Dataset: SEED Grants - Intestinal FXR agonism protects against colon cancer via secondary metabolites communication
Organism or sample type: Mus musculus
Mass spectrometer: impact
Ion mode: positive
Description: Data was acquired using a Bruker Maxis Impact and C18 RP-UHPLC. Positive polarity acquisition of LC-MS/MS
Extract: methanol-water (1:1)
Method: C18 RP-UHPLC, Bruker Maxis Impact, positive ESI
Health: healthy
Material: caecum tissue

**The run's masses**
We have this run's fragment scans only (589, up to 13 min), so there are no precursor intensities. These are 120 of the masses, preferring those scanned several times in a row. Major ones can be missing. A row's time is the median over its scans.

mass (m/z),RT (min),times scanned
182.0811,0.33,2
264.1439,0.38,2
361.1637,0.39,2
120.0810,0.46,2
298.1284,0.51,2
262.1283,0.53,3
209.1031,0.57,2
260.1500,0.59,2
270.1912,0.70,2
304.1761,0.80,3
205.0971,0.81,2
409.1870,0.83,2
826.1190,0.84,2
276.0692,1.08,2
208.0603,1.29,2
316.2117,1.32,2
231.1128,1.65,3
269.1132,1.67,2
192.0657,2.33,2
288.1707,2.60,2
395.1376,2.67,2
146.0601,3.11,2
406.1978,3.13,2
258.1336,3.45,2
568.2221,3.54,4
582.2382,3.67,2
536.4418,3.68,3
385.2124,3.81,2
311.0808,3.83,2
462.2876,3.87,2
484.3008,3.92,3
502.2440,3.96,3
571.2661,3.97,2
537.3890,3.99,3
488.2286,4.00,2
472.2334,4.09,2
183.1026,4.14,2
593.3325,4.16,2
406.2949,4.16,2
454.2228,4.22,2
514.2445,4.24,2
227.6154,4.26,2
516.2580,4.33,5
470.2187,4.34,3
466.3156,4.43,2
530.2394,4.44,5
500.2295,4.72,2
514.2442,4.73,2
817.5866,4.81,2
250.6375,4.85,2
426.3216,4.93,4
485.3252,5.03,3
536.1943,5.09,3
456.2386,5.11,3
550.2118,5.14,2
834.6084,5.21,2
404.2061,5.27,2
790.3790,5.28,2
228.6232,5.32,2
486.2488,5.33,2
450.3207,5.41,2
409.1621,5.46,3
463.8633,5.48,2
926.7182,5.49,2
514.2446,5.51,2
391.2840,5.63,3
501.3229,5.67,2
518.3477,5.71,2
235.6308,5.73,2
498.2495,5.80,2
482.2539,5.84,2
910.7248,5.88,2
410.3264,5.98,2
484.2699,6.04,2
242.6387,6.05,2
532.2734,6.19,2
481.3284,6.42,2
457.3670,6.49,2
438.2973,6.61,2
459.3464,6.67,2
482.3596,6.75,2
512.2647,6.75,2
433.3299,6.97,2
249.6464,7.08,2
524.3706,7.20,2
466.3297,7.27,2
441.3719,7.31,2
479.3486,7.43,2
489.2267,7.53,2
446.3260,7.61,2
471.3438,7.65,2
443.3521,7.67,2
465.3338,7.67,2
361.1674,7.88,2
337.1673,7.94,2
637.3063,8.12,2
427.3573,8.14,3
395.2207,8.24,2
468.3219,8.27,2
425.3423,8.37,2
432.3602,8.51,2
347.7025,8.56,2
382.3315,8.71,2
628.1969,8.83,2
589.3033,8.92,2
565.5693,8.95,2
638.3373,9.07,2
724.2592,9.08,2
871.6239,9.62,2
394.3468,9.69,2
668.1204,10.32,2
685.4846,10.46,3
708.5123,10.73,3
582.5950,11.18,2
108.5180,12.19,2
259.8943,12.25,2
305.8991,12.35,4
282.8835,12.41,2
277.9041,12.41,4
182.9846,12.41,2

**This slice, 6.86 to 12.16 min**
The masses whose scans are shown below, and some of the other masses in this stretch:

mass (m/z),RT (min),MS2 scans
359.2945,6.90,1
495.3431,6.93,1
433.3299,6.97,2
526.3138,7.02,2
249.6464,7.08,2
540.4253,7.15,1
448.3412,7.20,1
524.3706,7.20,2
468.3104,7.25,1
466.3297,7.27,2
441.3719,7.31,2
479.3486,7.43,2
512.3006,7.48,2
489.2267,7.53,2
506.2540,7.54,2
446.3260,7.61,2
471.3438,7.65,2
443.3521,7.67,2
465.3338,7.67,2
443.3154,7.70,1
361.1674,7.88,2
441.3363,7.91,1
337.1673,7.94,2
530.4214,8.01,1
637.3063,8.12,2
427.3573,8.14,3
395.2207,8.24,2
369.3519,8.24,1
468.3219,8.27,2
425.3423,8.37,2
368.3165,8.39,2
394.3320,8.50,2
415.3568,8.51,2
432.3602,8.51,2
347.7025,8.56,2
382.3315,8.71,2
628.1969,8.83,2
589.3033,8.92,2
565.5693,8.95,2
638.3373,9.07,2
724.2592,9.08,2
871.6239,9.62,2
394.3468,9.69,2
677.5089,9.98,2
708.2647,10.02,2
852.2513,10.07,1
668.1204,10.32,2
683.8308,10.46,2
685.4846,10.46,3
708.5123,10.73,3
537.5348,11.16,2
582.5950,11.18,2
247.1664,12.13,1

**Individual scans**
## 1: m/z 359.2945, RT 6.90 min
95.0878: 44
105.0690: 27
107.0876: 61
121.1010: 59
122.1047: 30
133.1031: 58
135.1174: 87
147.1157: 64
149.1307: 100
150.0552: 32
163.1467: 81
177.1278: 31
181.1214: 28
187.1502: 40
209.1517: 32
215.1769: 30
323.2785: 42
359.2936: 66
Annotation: Composition C24H39O2+; not identified further. This scan alone may not settle the call. Much of the strong signal is not assigned to this ion.

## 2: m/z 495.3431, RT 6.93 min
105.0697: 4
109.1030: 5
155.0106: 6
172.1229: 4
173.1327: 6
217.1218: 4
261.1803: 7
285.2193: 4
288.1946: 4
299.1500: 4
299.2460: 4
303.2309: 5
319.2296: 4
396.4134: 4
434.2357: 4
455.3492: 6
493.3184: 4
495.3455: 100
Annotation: Ion formula probably C30H48NaO4+. This scan alone may not settle the call.

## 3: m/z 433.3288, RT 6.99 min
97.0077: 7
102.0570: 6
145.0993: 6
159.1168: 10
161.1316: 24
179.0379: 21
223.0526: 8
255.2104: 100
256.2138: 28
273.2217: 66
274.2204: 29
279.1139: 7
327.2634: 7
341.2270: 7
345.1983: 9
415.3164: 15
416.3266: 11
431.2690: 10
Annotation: Composition C27H45O4+; not identified further. This scan alone may not settle the call. (p = 0.94).
Candidates for C27H44O4 [M+H]+, with the chance of each: 0.06 Barbourgenin, CC1C2C(CC3C4CCC5CC(O)CCC5(C)C4CCC32C)OC12CCC(CO)CO2; 0.04 CC1COC2(OC3CC4C5CCC6CC(O)CCC6(C)C5CCC4(C)C3C2C)C(O)C1; 0.03 CC1COC(C2(O)OC3CC4C5CCC6CC(O)CCC6(C)C5CCC4(C)C3C2C)C1; 0.87 not listed
Peak formulas, by exact mass: 273.2217 C19H29O+ (loss of C8H16O3); 255.2104 C19H27+ (loss of C8H18O4); 159.1168 C12H15+

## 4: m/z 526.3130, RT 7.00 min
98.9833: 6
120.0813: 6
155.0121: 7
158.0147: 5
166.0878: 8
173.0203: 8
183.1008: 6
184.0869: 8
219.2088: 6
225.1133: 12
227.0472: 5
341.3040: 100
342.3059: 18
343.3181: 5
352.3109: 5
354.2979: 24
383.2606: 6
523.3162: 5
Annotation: Ion formula probably C24H49NO9P+. (p = 0.81).
Peak formulas, by exact mass: 341.3040 C21H41O3+ (loss of C3H8NO6P); 227.0472 C10H12O4P+; 225.1133 C12H17O4+; 173.0203 C3H10O6P+; 120.0813 C8H10N+; 98.9833 H4O4P+

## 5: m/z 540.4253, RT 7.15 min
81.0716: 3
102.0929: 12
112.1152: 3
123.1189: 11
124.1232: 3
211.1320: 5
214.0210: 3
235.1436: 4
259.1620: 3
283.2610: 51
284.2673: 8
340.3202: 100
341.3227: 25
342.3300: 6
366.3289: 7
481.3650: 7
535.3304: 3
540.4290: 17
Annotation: Ion formula probably C31H58NO6+. This scan alone may not settle the call. (p = 0.86).
Peak formulas, by exact mass: 540.4290 C31H58NO6+ precursor; 340.3202 C21H42NO2+

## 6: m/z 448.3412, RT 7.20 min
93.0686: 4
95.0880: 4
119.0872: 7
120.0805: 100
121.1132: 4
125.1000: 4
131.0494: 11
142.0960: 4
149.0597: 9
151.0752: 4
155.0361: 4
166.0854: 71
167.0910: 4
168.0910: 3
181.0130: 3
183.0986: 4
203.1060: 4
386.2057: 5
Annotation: Composition C27H46NO4+; not identified further. This scan alone may not settle the call. (p = 0.98).
Peak formulas, by exact mass: 149.0597 C9H9O2+; 131.0494 C9H7O+; 120.0805 C8H10N+

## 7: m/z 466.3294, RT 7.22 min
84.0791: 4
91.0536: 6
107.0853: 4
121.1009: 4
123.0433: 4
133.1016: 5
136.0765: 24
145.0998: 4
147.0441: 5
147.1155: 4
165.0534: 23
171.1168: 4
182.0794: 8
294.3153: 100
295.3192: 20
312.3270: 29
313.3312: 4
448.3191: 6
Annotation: C23H49NO6P+; most likely C23H48NO6P as [M+H]+. No structure assigned. (p = 0.76).
Peak formulas, by exact mass: 448.3191 C23H47NO5P+ (loss of H2O); 312.3270 C20H42NO+ (loss of C3H7O5P); 294.3153 C20H40N+ (loss of C3H9O6P); 171.1168 C13H15+; 147.0441 C9H7O2+; 136.0765 C8H10NO+; 133.1016 C10H13+; 107.0853 C8H11+; 91.0536 C7H7+

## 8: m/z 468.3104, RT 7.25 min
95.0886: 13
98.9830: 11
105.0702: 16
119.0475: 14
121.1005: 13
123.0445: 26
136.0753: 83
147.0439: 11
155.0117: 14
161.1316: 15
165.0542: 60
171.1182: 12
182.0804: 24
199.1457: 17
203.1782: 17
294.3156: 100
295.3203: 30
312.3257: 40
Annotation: Composition C29H42NO4+; not identified further. This scan alone may not settle the call.

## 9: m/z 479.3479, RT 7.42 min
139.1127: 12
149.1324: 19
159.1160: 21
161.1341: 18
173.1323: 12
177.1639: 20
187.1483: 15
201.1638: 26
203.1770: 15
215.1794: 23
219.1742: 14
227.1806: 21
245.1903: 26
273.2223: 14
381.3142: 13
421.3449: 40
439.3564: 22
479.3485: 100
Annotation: Ion formula probably C30H48NaO3+. This scan alone may not settle the call. (p = 0.76).
Peak formulas, by exact mass: 479.3485 C30H48NaO3+ precursor; 421.3449 C28H46NaO+ (loss of C2H2O2); 273.2223 C19H29O+; 245.1903 C17H25O+; 227.1806 C17H23+; 219.1742 C15H23O+; 215.1794 C16H23+; 201.1638 C15H21+; 187.1483 C14H19+; 177.1639 C13H21+; 173.1323 C13H17+; 149.1324 C11H17+; 139.1127 C9H15O+

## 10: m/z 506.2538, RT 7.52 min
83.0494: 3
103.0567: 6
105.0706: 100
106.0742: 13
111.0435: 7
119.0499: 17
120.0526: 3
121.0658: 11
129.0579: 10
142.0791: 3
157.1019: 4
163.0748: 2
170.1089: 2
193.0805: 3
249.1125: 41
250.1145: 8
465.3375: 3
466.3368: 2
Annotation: Tentatively Cc1ccc(C2OCC(C3OC(c4ccc(C)cc4)OC4COC(c5ccc(C)cc5)OC43)O2)cc1 or a related isomer (C30H32O6, [M+NH4]+). (p = 0.51).
Candidates for C30H32O6 [M+NH4]+, with the chance of each: 0.19 Cc1ccc(C2OCC(C3OC(c4ccc(C)cc4)OC4COC(c5ccc(C)cc5)OC43)O2)cc1; 0.81 not listed
Peak formulas, by exact mass: 249.1125 C14H17O4+; 121.0658 C8H9O+; 119.0499 C8H7O+; 111.0435 C6H7O2+; 105.0706 C8H9+

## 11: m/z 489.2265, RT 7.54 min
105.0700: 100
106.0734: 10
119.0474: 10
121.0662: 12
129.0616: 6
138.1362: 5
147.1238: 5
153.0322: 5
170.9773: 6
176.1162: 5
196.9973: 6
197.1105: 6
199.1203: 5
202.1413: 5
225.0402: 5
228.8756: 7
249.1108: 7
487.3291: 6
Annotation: Appears at about the same time as scan 10, and together they fit one molecule, C30H32O6, as [M+NH4]+ there and [M+H]+ here. The ion is then C30H33O6+.
Peak formulas, by exact mass: 225.0402 C10H9O6+; 105.0700 C8H9+

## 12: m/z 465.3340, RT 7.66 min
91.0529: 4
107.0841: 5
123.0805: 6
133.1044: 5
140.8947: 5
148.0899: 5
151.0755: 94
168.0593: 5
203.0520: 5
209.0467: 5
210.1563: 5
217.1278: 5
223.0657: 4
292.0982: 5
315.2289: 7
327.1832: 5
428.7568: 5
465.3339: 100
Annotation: Ion formula probably C29H46NaO3+. (p = 0.55).
Peak formulas, by exact mass: 465.3339 C29H46NaO3+ precursor; 315.2289 C19H32NaO2+ (loss of C10H14O); 151.0755 C9H11O2+; 123.0805 C8H11O+

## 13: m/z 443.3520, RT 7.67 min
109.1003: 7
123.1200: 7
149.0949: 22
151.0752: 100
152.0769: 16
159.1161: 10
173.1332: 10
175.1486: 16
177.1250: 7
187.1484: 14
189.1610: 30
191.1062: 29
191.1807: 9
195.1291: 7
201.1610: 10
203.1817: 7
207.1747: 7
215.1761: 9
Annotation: Composition C29H47O3+; not identified further. This scan alone may not settle the call. (p = 0.97).
Peak formulas, by exact mass: 207.1747 C14H23O+; 191.1062 C12H15O2+; 187.1484 C14H19+; 175.1486 C13H19+; 173.1332 C13H17+; 159.1161 C12H15+; 151.0752 C9H11O2+

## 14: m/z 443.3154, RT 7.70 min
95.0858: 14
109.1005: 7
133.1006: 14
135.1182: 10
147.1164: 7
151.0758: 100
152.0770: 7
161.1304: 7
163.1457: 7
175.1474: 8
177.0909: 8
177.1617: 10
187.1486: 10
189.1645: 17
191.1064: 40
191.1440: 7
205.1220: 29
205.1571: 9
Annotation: C28H43O4+; most likely C28H42O4 as [M+H]+. No structure assigned. (p = 0.72).
Candidates for C28H42O4 [M+H]+, with the chance of each: 0.15 COC(=O)C(C)CCCC(C)=CCCC(C)=CCCC1(C)CCc2cc(O)cc(C)c2O1; 0.11 CC(=CCCC(C)=CCCC1(C)CCc2cc(O)c(C)c(C)c2O1)CCC=C(CO)CO; 0.05 CC(=CCCC(C)=CCCC1(C)CCc2c(C)c(O)cc(C)c2O1)CCC=C(CO)CO; 0.03 CC(=CCCC1(C)CCc2c(C)c(O)cc(C)c2O1)CCC=C(C)CCCC(C)C(=O)O; 0.66 not listed
Peak formulas, by exact mass: 205.1220 C13H17O2+; 191.1440 C13H19O+; 191.1064 C12H15O2+; 189.1645 C14H21+; 187.1486 C14H19+; 177.0909 C11H13O2+; 175.1474 C13H19+; 151.0758 C9H11O2+; 147.1164 C11H15+; 133.1006 C10H13+; 109.1005 C8H13+; 95.0858 C7H11+

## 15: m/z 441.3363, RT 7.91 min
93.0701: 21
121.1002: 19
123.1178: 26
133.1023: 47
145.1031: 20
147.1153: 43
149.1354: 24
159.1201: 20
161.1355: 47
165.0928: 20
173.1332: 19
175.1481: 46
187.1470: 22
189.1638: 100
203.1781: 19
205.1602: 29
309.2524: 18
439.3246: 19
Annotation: Composition C29H45O3+; not identified further.

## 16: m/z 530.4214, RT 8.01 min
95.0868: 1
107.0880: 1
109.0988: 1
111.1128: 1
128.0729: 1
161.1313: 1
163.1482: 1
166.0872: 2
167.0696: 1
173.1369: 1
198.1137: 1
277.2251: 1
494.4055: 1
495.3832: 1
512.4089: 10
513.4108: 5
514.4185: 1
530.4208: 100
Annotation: Low-mass fragments fit 163.1482 C12H19+.

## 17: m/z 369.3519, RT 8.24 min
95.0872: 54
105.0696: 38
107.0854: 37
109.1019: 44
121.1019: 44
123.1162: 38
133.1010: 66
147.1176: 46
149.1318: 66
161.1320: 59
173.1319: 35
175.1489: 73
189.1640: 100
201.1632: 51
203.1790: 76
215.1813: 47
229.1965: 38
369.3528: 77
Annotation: Composition C27H45+; not identified further. (p = 0.92). Class: Steroids and steroid derivatives.
Peak formulas, by exact mass: 369.3528 C27H45+ precursor; 203.1790 C15H23+ (loss of C12H22); 201.1632 C15H21+ (loss of C12H24); 189.1640 C14H21+ (loss of C13H24); 175.1489 C13H19+ (loss of C14H26); 173.1319 C13H17+ (loss of C14H28); 161.1320 C12H17+; 149.1318 C11H17+; 147.1176 C11H15+; 133.1010 C10H13+; 123.1162 C9H15+; 121.1019 C9H13+; 109.1019 C8H13+; 107.0854 C8H11+; 105.0696 C8H9+

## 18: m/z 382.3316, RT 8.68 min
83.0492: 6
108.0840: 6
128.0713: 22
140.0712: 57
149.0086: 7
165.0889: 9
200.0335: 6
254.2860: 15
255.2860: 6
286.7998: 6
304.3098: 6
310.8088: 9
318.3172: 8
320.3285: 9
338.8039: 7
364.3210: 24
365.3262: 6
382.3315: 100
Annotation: Composition C23H44NO3+; not identified further. (p = 0.93).
Peak formulas, by exact mass: 382.3315 C23H44NO3+ precursor; 364.3210 C23H42NO2+ (loss of H2O); 318.3172 C22H40N+ (loss of CH2O2 + H2O); 140.0712 C7H10NO2+; 128.0713 C6H10NO2+; 83.0492 C5H7O+

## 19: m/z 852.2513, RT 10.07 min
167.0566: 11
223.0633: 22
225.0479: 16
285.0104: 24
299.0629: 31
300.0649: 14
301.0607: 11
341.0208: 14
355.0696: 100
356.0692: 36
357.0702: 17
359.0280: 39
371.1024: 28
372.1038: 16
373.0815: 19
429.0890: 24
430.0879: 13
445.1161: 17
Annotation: Likely siloxane background ion. (p = 0.95)

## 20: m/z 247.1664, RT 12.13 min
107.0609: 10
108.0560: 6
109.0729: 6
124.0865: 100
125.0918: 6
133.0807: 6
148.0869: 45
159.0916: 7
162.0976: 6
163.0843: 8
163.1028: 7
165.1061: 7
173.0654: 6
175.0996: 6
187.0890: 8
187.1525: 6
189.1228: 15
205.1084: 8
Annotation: Composition C12H19N6+; not identified further. (p = 0.98).
Peak formulas, by exact mass: 159.0916 C10H11N2+ (loss of C2H8N4); 148.0869 C8H10N3+ (loss of C4H9N3); 124.0865 C6H10N3+ (loss of C6H9N3); 108.0560 C5H6N3+ (loss of C7H13N3); 107.0609 C6H7N2+ (loss of C6H12N4)

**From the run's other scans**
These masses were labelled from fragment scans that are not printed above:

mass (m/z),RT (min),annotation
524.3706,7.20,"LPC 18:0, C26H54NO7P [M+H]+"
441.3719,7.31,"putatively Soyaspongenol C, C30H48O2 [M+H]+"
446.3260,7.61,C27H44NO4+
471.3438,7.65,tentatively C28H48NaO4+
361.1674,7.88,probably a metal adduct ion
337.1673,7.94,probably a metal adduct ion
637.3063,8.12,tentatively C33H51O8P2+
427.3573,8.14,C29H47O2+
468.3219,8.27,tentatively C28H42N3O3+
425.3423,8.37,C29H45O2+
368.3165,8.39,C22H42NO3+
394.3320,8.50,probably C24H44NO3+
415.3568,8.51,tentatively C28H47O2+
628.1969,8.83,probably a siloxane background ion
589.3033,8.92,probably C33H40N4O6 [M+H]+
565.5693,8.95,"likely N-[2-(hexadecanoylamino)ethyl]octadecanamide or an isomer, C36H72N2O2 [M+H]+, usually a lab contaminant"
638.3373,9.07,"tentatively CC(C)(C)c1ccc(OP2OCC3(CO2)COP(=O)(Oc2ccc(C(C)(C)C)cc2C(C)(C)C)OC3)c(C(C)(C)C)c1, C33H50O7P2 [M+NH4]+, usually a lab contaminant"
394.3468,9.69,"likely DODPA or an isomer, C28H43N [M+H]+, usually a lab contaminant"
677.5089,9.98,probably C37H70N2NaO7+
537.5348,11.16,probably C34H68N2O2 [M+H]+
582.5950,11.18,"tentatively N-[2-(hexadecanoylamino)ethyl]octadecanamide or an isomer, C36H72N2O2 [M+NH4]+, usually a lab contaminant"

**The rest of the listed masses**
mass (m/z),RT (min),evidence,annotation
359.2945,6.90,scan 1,probably C24H39O2+ (the spectrum may be mixed)
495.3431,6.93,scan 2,tentatively C30H48NaO4+
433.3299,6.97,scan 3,probably C27H45O4+
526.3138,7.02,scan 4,tentatively C24H49NO9P+
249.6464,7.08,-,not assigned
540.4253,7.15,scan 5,tentatively C31H58NO6+
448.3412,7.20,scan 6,probably C27H46NO4+
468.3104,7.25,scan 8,probably C29H42NO4+
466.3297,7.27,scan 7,probably C23H48NO6P [M+H]+
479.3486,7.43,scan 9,tentatively C30H48NaO3+
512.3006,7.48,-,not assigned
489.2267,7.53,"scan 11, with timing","probably [M+H]+ of the molecule that gives 506.2540 (C30H32O6), usually a lab contaminant"
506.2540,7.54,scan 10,"tentatively Cc1ccc(C2OCC(C3OC(c4ccc(C)cc4)OC4COC(c5ccc(C)cc5)OC43)O2)cc1 or an isomer, C30H32O6 [M+NH4]+, usually a lab contaminant"
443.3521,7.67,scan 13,probably C29H47O3+
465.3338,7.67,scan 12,tentatively C29H46NaO3+
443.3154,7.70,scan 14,probably C28H42O4 [M+H]+
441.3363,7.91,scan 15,probably C29H45O3+
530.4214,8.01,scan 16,not assigned
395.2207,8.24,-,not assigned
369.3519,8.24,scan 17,C27H45+
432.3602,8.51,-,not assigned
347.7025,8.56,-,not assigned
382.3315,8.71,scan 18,C23H44NO3+
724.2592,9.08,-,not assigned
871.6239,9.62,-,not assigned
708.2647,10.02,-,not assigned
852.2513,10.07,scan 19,probably a siloxane background ion
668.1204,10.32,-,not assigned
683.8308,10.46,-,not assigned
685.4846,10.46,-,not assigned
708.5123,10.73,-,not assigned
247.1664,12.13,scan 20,C12H19N6+

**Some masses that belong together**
- At 7.54 min, 2 masses probably come from one molecule, tentatively Cc1ccc(C2OCC(C3OC(c4ccc(C)cc4)OC4COC(c5ccc(C)cc5)OC43)O2)cc1 or an isomer (C30H32O6), usually a lab contaminant: 506.2540 [M+NH4]+ and 489.2267 [M+H]+.